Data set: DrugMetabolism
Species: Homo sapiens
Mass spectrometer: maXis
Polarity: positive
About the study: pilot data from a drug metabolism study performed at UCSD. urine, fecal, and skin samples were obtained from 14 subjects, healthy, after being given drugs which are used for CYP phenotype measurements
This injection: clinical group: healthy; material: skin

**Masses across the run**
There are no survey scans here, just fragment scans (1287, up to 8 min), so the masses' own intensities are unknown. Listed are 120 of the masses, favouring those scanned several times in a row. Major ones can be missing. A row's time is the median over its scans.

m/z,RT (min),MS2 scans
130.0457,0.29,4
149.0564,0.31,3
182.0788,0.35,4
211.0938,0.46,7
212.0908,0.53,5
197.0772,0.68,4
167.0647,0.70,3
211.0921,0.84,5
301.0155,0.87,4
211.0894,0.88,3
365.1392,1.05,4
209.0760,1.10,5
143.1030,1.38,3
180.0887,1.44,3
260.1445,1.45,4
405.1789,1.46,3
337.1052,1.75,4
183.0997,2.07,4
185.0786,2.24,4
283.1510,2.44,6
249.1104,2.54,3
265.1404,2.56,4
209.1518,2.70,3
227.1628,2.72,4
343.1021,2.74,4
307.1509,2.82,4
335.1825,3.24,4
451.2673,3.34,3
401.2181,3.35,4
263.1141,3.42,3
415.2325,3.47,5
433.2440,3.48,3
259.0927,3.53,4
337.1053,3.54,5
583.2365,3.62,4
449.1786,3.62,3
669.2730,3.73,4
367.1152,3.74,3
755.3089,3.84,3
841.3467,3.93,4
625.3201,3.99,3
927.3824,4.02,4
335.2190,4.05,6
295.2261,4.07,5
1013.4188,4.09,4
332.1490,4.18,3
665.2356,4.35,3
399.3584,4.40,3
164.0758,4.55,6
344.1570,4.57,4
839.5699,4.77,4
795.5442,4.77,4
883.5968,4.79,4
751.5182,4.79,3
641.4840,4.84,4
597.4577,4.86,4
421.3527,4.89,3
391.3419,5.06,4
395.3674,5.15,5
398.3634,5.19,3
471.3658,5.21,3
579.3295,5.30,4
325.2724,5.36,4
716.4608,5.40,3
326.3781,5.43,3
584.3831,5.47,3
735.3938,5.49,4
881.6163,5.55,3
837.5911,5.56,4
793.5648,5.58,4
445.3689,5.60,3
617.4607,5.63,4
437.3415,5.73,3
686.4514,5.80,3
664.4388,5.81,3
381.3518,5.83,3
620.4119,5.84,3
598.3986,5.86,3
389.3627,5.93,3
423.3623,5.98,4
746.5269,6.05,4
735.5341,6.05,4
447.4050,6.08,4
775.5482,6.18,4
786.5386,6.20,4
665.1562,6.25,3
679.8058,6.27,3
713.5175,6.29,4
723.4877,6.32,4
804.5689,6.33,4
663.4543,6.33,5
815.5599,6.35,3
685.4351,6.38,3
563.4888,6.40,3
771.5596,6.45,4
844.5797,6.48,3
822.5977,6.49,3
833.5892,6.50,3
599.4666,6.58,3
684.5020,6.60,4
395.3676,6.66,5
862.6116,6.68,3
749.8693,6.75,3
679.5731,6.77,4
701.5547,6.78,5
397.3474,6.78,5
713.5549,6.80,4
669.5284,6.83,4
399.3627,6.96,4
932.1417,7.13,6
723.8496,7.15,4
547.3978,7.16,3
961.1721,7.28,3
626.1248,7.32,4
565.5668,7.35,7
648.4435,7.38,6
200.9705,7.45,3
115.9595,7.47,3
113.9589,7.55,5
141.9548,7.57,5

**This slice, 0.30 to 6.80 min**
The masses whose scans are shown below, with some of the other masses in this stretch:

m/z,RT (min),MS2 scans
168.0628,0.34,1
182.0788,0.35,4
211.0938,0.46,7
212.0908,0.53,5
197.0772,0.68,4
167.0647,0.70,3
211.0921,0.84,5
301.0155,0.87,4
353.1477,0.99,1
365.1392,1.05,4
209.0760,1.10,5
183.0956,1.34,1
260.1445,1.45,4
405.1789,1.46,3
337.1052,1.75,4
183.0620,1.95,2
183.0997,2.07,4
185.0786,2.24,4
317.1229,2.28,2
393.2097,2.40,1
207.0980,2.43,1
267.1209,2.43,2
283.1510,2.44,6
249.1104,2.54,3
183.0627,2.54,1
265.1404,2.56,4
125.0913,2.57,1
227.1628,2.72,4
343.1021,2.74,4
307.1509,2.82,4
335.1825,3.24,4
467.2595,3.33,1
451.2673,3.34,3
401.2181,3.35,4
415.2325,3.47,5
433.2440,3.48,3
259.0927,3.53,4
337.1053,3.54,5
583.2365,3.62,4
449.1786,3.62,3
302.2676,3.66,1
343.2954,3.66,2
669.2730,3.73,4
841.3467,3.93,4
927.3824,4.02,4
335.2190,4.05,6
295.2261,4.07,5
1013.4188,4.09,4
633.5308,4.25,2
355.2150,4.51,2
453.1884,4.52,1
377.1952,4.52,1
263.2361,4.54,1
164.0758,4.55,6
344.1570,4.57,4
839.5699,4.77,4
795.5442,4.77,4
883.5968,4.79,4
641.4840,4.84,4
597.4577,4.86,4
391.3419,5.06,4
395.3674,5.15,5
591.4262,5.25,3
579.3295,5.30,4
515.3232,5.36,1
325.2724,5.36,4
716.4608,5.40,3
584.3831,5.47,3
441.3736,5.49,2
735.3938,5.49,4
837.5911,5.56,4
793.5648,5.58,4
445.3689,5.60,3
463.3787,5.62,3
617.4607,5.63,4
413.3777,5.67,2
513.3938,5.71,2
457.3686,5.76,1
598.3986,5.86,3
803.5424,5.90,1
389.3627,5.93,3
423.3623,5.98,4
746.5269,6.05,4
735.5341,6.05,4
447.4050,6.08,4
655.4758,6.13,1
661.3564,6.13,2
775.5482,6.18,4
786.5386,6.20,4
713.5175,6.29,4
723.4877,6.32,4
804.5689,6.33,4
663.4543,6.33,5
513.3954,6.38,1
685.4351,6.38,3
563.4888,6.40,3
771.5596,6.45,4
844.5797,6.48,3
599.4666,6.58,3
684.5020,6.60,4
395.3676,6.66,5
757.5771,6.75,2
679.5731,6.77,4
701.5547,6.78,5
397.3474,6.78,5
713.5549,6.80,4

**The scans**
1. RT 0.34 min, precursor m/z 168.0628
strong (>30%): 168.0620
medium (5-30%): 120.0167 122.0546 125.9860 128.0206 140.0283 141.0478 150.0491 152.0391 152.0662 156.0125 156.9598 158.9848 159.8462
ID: The ion is C6H11NNaO3+. This ion alone may not settle the call.

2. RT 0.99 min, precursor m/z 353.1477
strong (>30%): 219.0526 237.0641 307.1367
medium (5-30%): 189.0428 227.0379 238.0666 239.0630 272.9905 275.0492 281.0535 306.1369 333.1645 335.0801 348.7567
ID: Tentative composition C20H21N2O4+. This scan alone may not settle the call. (p = 0.69).
Peak formulas, by exact mass:
- 237.0641 = C14H9N2O2+
- 281.0535 = C15H9N2O4+

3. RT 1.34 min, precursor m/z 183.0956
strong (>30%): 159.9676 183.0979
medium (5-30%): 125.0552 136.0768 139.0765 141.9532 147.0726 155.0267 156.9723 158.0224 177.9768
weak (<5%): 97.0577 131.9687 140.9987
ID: Reads as inorganic or metal-containing ion. This scan alone may not settle the call. (p = 0.75)

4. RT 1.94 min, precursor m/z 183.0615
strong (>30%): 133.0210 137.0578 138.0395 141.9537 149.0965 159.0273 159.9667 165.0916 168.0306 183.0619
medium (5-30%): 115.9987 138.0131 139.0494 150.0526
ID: Reads as inorganic or metal-containing ion. This scan alone may not settle the call. (p = 0.77)

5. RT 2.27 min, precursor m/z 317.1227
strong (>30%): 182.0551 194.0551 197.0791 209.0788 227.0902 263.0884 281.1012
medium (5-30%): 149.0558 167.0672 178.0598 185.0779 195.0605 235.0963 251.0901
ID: Likely formula C14H20O8 ([M+H]+, ion C14H21O8+). (p = 0.98).
Peak formulas, by exact mass:
- 197.0791 = C10H13O4+
- 209.0788 = C11H13O4+
- 227.0902 = C11H15O5+
- 235.0963 = C13H15O4+
- 251.0901 = C13H15O5+
- 263.0884 = C14H15O5+
- 281.1012 = C14H17O6+

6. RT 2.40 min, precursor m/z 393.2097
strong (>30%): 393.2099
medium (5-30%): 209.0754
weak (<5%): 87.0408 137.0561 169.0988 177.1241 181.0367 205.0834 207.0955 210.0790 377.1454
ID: The ion is C16H34NaO9+. This ion alone may not settle the call. (p = 0.95)

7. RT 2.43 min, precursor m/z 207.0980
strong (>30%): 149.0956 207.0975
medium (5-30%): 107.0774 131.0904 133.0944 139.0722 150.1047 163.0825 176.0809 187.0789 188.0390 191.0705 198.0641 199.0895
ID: No annotation.

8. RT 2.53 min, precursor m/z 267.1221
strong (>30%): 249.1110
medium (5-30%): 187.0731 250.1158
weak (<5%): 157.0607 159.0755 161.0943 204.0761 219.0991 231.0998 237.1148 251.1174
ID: Likely formula C14H18O5 ([M+H]+, ion C14H19O5+). (p = 0.96).
Peak formulas, by exact mass:
- 187.0731 = C12H11O2+
- 231.0998 = C14H15O3+
- 249.1110 = C14H17O4+

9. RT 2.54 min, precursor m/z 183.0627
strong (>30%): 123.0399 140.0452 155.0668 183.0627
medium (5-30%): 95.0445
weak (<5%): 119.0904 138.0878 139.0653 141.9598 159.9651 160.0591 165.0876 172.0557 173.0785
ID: [M+H]+ of C9H10O4, probably Syringaldehyde, COc1cc(C=O)cc(OC)c1O.

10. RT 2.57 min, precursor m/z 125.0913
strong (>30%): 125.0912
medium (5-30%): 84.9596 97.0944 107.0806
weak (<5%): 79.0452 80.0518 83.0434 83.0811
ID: Losses from the precursor: H2O to 107.0806, C2H2O to 83.0811, C3H6 to 83.0434.

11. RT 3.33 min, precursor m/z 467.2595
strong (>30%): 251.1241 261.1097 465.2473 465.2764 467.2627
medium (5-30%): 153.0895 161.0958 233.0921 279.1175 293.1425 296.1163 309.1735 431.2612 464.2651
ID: Tentative composition C25H39O8+. This scan alone may not settle the call.

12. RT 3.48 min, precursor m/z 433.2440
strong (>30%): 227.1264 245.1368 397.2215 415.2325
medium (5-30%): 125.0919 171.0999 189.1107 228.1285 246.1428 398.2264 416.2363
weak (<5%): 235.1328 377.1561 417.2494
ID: Tentative composition C21H37O9+.
Peak formulas, by exact mass:
- 171.0999 = C9H15O3+
- 189.1107 = C9H17O4+
- 227.1264 = C12H19O4+
- 235.1328 = C14H19O3+
- 245.1368 = C12H21O5+
- 397.2215 = C21H33O7+
- 415.2325 = C21H35O8+

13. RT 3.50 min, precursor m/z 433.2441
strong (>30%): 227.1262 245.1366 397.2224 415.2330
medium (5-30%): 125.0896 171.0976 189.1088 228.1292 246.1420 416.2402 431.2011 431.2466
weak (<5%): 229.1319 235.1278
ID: Tentative composition C21H37O9+.
Peak formulas, by exact mass:
- 227.1262 = C12H19O4+
- 245.1366 = C12H21O5+
- 397.2224 = C21H33O7+
- 415.2330 = C21H35O8+

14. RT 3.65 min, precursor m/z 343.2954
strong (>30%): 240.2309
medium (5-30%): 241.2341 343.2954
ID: The ion is C19H39N2O3+. (p = 1.00). Class: Carboxylic acids and derivatives.
Peak formulas, by exact mass:
- 240.2309 = C15H30NO+
- 343.2954 = precursor

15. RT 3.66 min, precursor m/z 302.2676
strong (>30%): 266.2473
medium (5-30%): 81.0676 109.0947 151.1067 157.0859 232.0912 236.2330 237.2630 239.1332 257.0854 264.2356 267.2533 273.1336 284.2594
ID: Tentative composition C17H36NO3+. (p = 0.59).
Peak formulas, by exact mass:
- 157.0859 = C8H13O3+
- 266.2473 = C17H32NO+
- 284.2594 = C17H34NO2+

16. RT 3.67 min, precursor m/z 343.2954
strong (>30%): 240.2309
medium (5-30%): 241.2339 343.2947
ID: The ion is C19H39N2O3+. (p = 1.00). Class: Carboxylic acids and derivatives.
Peak formulas, by exact mass:
- 240.2309 = C15H30NO+
- 343.2947 = precursor

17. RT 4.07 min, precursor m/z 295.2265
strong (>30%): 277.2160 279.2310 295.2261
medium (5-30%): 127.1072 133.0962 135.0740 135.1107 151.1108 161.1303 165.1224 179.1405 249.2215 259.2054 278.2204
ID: The ion is C18H31O3+. (p = 0.99). Class: Fatty Acyls.
Peak formulas, by exact mass:
- 151.1108 = C10H15O+
- 161.1303 = C12H17+
- 179.1405 = C12H19O+
- 249.2215 = C17H29O+
- 259.2054 = C18H27O+
- 277.2160 = C18H29O2+
- 295.2261 = precursor
Ranked candidates for C18H30O3 [M+H]+:
- 0.07 8-(5-hexylfuran-2-yl)octanoic acid, CCCCCCc1ccc(CCCCCCCC(=O)O)o1
- 0.04 5-pentyl-2-furannonanoic acid, CCCCCc1ccc(CCCCCCCCC(=O)O)o1
- 0.89 other

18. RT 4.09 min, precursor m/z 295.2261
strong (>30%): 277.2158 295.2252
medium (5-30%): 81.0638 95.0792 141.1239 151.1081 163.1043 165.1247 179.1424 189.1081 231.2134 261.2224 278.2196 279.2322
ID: The ion is C18H31O3+. (p = 1.00). Class: Fatty Acyls.
Peak formulas, by exact mass:
- 179.1424 = C12H19O+
- 277.2158 = C18H29O2+
- 295.2252 = precursor

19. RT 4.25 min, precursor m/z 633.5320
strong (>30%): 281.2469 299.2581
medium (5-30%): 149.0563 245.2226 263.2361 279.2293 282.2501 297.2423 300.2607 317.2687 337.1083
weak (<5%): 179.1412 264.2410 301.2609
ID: The ion is C36H73O8+. (p = 1.00). Class: Fatty Acyls.
Peak formulas, by exact mass:
- 263.2361 = C18H31O+
- 279.2293 = C18H31O2+
- 281.2469 = C18H33O2+
- 297.2423 = C18H33O3+
- 299.2581 = C18H35O3+
- 317.2687 = C18H37O4+

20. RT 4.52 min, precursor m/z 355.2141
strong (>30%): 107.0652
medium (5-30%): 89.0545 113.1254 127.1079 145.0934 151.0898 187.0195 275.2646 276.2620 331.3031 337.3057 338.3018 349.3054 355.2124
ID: Tentative composition C16H35O6S+. This scan alone may not settle the call. Some main peaks are unassigned, so the spectrum may be mixed.

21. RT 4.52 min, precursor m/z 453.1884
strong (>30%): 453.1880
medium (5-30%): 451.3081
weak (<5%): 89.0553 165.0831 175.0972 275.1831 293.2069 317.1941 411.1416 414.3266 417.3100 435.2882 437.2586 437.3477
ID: Losses from the precursor: C3H6 to 411.1416.

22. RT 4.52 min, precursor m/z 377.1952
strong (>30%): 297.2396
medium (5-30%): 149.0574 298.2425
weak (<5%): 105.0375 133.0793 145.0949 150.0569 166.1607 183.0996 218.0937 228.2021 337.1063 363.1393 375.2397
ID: Likely formula C16H34O6S ([M+Na]+, ion C16H34NaO6S+). This scan alone may not settle the call. (p = 0.75).
Peak formulas, by exact mass:
- 297.2396 = C16H34NaO3+
Ranked candidates for C16H34O6S [M+Na]+:
- 0.33 2-(2-dodecoxyethoxy)ethyl hydrogen sulfate, CCCCCCCCCCCCOCCOCCOS(=O)(=O)O
- 0.67 other

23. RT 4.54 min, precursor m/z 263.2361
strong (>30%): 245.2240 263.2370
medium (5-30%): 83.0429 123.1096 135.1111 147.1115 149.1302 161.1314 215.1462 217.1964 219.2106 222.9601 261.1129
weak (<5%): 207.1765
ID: The ion is C18H31O+. (p = 0.98).
Peak formulas, by exact mass:
- 149.1302 = C11H17+
- 161.1314 = C12H17+
- 217.1964 = C16H25+
- 219.2106 = C16H27+
- 245.2240 = C18H29+
- 263.2370 = precursor

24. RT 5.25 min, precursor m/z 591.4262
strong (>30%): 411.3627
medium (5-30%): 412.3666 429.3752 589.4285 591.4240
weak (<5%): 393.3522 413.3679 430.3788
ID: Likely formula C35H58O7 ([M+H]+, ion C35H59O7+). (p = 0.95).
Peak formulas, by exact mass:
- 411.3627 = C29H47O+
- 429.3752 = C29H49O2+
- 591.4240 = precursor
Ranked candidates for C35H58O7 [M+H]+:
- 0.47 CCC(CCC(C)C1CCC2C3C(=O)C=C4CC(OC5OC(CO)C(O)C(O)C5O)CCC4(C)C3CCC12C)C(C)C
- 0.53 other

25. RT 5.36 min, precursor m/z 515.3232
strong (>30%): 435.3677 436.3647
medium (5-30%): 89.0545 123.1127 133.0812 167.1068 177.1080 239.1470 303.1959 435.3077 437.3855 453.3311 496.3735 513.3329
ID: Tentatively CCCCCCCCCCCCCCOCCOCCOCCOCCOCCOS(=O)(=O)O or a related isomer (C24H50O9S, [M+H]+). This scan alone may not settle the call. (p = 0.57).
Peak formulas, by exact mass:
- 167.1068 = C10H15O2+
- 435.3077 = C23H47O5S+
- 435.3677 = C24H51O6+

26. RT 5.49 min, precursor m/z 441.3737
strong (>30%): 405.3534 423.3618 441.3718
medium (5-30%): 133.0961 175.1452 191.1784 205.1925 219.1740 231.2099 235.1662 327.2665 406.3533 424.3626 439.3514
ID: The ion is C30H49O2+. (p = 1.00).
Peak formulas, by exact mass:
- 191.1784 = C14H23+
- 205.1925 = C15H25+
- 219.1740 = C15H23O+
- 231.2099 = C17H27+
- 235.1662 = C15H23O2+
- 327.2665 = C23H35O+
- 405.3534 = C30H45+
- 423.3618 = C30H47O+
- 441.3718 = precursor

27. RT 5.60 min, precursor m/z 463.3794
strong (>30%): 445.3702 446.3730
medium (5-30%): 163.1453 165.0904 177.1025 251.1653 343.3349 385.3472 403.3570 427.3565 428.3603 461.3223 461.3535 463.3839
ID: Tentative composition C29H51O4+. (p = 0.79).
Peak formulas, by exact mass:
- 165.0904 = C10H13O2+
- 251.1653 = C15H23O3+
- 343.3349 = C25H43+
- 385.3472 = C27H45O+
- 403.3570 = C27H47O2+
- 427.3565 = C29H47O2+
- 445.3702 = C29H49O3+

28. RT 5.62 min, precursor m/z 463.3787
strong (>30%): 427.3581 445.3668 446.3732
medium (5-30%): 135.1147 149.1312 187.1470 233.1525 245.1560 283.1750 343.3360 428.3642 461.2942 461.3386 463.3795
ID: The ion is C29H51O4+. (p = 0.91).
Peak formulas, by exact mass:
- 135.1147 = C10H15+
- 149.1312 = C11H17+
- 187.1470 = C14H19+
- 233.1525 = C15H21O2+
- 343.3360 = C25H43+
- 427.3581 = C29H47O2+
- 445.3668 = C29H49O3+
- 463.3795 = precursor

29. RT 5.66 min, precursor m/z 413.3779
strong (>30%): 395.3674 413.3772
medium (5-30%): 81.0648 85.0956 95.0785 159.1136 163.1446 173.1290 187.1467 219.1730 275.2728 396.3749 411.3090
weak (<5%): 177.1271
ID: The ion is C29H49O+. (p = 0.98).
Peak formulas, by exact mass:
- 177.1271 = C12H17O+
- 187.1467 = C14H19+
- 219.1730 = C15H23O+
- 275.2728 = C20H35+
- 395.3674 = C29H47+
Ranked candidates for C29H48O [M+H]+:
- 0.20 4,4-dimethyl-8,14-cholestadien-3beta-ol, CC(C)CCCC(C)C1CC=C2C3=C(CCC21C)C1(C)CCC(O)C(C)(C)C1CC3
- 0.04 C=C1CC(C)(C)C(O)CC1=CC=C1CCCC2(C)C1CCC2C(C)CCCC(C)C
- 0.03 CC(C)CCCC(C)C1CCC2C3=CC=C4CCC(O)CCC4(C)C(CCC21C)C3
- 0.73 other

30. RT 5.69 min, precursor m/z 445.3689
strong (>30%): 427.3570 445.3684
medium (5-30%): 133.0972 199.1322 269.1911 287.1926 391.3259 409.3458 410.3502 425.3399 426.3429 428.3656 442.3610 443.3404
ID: The ion is C29H49O3+. (p = 0.92).
Peak formulas, by exact mass:
- 199.1322 = C11H19O3+
- 409.3458 = C29H45O+
- 427.3570 = C29H47O2+
- 445.3684 = precursor

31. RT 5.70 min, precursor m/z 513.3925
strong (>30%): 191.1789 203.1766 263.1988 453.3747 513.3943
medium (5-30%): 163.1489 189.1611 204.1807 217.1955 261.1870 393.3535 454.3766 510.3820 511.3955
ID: The ion is C33H53O4+. (p = 1.00). Class: Prenol lipids.
Peak formulas, by exact mass:
- 163.1489 = C12H19+
- 189.1611 = C14H21+
- 191.1789 = C14H23+
- 203.1766 = C15H23+
- 217.1955 = C16H25+
- 263.1988 = C17H27O2+
- 393.3535 = C29H45+
- 453.3747 = C31H49O2+
- 513.3943 = precursor

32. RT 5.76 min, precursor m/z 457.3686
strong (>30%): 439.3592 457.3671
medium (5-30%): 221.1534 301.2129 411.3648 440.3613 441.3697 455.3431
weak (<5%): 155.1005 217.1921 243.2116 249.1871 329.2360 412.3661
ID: Likely formula C30H48O3 ([M+H]+, ion C30H49O3+). (p = 0.95).
Peak formulas, by exact mass:
- 217.1921 = C16H25+
- 221.1534 = C14H21O2+
- 243.2116 = C18H27+
- 301.2129 = C20H29O2+
- 439.3592 = C30H47O2+
- 457.3671 = precursor
Ranked candidates for C30H48O3 [M+H]+:
- 0.22 Bryonolic acid, CC1(C(=O)O)CCC2(C)CCC3(C)C4=C(CCC3(C)C2C1)C1(C)CCC(O)C(C)(C)C1CC4
- 0.11 Beta-Peltoboykinolic Acid, CC1(C)CCC2(C)CCC3(C(=O)O)C(=CCC4C5(C)CCC(O)C(C)(C)C5CCC43C)C2C1
- 0.07 Polpunonic acid, CC1C(=O)CCC2C1(C)CCC1C2(C)CCC2(C)C3CC(C)(C(=O)O)CCC3(C)CCC12C
- 0.05 Katonic acid, CC1(C(=O)O)CCC2(C)CCC3(C)C(=CCC4C5(C)CCC(O)C(C)(C)C5CCC43C)C2C1
- 0.55 other

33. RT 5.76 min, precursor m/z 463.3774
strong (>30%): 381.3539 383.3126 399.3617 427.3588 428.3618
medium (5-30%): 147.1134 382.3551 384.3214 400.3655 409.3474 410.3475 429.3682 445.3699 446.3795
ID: The ion is C29H51O4+. (p = 0.99). Class: Steroids and steroid derivatives.
Peak formulas, by exact mass:
- 381.3539 = C28H45+
- 383.3126 = C23H43O4+
- 399.3617 = C28H47O+
- 409.3474 = C29H45O+
- 427.3588 = C29H47O2+
- 445.3699 = C29H49O3+

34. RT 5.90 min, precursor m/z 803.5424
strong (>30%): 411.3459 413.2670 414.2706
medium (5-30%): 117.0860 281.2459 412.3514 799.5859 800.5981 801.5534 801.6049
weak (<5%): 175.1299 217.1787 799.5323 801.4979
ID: The ion is C48H76NaO8+. (p = 0.96) Class: Steroids and steroid derivatives.

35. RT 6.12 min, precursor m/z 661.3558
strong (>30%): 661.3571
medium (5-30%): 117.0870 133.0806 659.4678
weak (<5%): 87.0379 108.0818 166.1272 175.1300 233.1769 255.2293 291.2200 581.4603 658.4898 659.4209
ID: Low-mass fragments fit 108.0818 C7H10N+.

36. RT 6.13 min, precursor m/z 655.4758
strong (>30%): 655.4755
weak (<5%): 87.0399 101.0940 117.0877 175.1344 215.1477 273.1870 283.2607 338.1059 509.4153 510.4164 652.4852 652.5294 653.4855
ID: Losses from the precursor: C6H10O4 to 509.4153.

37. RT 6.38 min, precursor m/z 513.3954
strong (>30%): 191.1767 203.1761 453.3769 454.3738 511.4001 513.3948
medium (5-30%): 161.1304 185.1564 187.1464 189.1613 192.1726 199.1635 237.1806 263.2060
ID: Tentative composition C33H53O4+.

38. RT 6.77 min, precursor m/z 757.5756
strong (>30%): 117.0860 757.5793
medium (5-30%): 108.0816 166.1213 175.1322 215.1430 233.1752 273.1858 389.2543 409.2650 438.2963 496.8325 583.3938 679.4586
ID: Low-mass fragments fit 108.0816 C7H10N+.

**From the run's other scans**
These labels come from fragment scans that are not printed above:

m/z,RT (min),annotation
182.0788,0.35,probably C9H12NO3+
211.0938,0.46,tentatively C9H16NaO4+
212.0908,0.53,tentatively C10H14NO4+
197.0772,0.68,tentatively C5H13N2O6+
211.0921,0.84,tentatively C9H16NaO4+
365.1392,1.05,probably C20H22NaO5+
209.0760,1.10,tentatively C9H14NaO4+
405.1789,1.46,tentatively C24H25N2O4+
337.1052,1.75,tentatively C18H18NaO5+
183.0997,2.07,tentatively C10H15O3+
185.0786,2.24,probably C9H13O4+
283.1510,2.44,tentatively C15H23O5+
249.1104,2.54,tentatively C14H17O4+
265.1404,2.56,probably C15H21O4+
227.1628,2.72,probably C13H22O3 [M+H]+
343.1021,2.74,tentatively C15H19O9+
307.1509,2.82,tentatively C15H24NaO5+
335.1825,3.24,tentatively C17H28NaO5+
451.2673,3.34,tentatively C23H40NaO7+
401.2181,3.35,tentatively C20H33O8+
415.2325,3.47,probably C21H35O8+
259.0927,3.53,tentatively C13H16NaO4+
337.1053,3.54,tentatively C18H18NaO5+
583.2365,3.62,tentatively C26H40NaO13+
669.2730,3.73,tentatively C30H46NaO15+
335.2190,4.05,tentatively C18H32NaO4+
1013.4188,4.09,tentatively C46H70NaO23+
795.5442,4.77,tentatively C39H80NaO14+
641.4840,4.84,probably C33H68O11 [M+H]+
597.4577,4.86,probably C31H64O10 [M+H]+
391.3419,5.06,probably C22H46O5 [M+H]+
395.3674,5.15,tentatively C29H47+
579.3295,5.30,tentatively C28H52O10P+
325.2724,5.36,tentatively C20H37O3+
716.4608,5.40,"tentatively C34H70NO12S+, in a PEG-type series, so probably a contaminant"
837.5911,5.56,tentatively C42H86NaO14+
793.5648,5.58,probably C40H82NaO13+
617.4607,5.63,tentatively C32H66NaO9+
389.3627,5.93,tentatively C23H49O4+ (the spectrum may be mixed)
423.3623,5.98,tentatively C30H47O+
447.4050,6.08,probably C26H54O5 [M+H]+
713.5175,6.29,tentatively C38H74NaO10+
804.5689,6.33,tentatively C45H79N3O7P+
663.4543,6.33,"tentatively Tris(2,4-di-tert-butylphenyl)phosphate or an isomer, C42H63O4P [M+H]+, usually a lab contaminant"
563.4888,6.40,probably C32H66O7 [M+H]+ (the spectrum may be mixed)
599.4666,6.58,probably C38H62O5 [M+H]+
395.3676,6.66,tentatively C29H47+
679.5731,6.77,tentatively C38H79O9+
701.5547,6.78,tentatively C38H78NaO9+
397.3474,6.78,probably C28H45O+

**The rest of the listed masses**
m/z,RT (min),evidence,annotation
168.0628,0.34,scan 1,probably C6H11NNaO3+
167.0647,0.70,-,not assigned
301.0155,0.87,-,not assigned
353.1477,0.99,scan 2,tentatively C20H21N2O4+
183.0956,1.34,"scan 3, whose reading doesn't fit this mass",not assigned
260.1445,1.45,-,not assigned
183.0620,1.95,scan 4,probably an inorganic or metal-containing ion
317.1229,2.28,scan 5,probably C14H20O8 [M+H]+
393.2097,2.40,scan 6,probably C16H34NaO9+
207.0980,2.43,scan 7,not assigned
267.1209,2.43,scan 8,probably C14H18O5 [M+H]+
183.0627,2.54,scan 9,"likely Syringaldehyde, C9H10O4 [M+H]+"
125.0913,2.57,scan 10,not assigned
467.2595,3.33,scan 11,tentatively C25H39O8+
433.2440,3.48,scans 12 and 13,tentatively C21H37O9+
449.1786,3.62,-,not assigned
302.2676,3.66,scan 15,tentatively C17H36NO3+
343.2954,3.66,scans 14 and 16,C19H39N2O3+
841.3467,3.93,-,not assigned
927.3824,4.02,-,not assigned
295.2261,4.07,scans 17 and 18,C18H31O3+
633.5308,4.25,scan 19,C36H73O8+
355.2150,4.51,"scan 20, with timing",probably [M+H]+ of the molecule that gives 377.1952 (C16H34O6S)
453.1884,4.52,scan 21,not assigned
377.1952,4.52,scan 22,probably C16H34O6S [M+Na]+
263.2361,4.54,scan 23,C18H31O+
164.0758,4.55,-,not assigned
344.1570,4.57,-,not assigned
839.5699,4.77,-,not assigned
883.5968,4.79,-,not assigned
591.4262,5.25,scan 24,probably C35H58O7 [M+H]+
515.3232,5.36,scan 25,"tentatively CCCCCCCCCCCCCCOCCOCCOCCOCCOCCOS(=O)(=O)O or an isomer, C24H50O9S [M+H]+, usually a lab contaminant"
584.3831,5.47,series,"probably an ethoxylated polymer, one of a series with steps of C2H4O"
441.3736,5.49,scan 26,C30H49O2+
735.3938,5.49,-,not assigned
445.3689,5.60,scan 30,C29H49O3+
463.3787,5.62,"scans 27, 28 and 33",tentatively C29H51O4+
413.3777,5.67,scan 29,C29H49O+
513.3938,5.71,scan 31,C33H53O4+
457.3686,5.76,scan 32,probably C30H48O3 [M+H]+
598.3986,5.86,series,"probably an ethoxylated polymer, one of a series with steps of C2H4O"
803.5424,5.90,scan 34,C48H76NaO8+
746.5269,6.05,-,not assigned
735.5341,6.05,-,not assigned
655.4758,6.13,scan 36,not assigned
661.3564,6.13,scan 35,not assigned
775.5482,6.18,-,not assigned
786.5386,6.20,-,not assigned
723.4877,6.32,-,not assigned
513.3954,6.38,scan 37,tentatively C33H53O4+
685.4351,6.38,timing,"probably [M+Na]+ of the molecule that gives 663.4543 (tentatively Tris(2,4-di-tert-butylphenyl)phosphate or an isomer), usually a lab contaminant"
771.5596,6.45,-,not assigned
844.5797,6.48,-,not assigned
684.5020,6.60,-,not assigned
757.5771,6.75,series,"probably an ethoxylated polymer, one of a series with steps of C2H4O"
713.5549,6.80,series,"probably an ethoxylated polymer, one of a series with steps of C2H4O"

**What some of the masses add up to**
- At 4.52 min, 2 masses probably come from one molecule, C16H34O6S: 377.1952 [M+Na]+ and 355.2150 [M+H]+.
- At 6.33 min, 2 masses probably come from one molecule, tentatively Tris(2,4-di-tert-butylphenyl)phosphate or an isomer (C42H63O4P), usually a lab contaminant: 663.4543 [M+H]+ and 685.4351 [M+Na]+.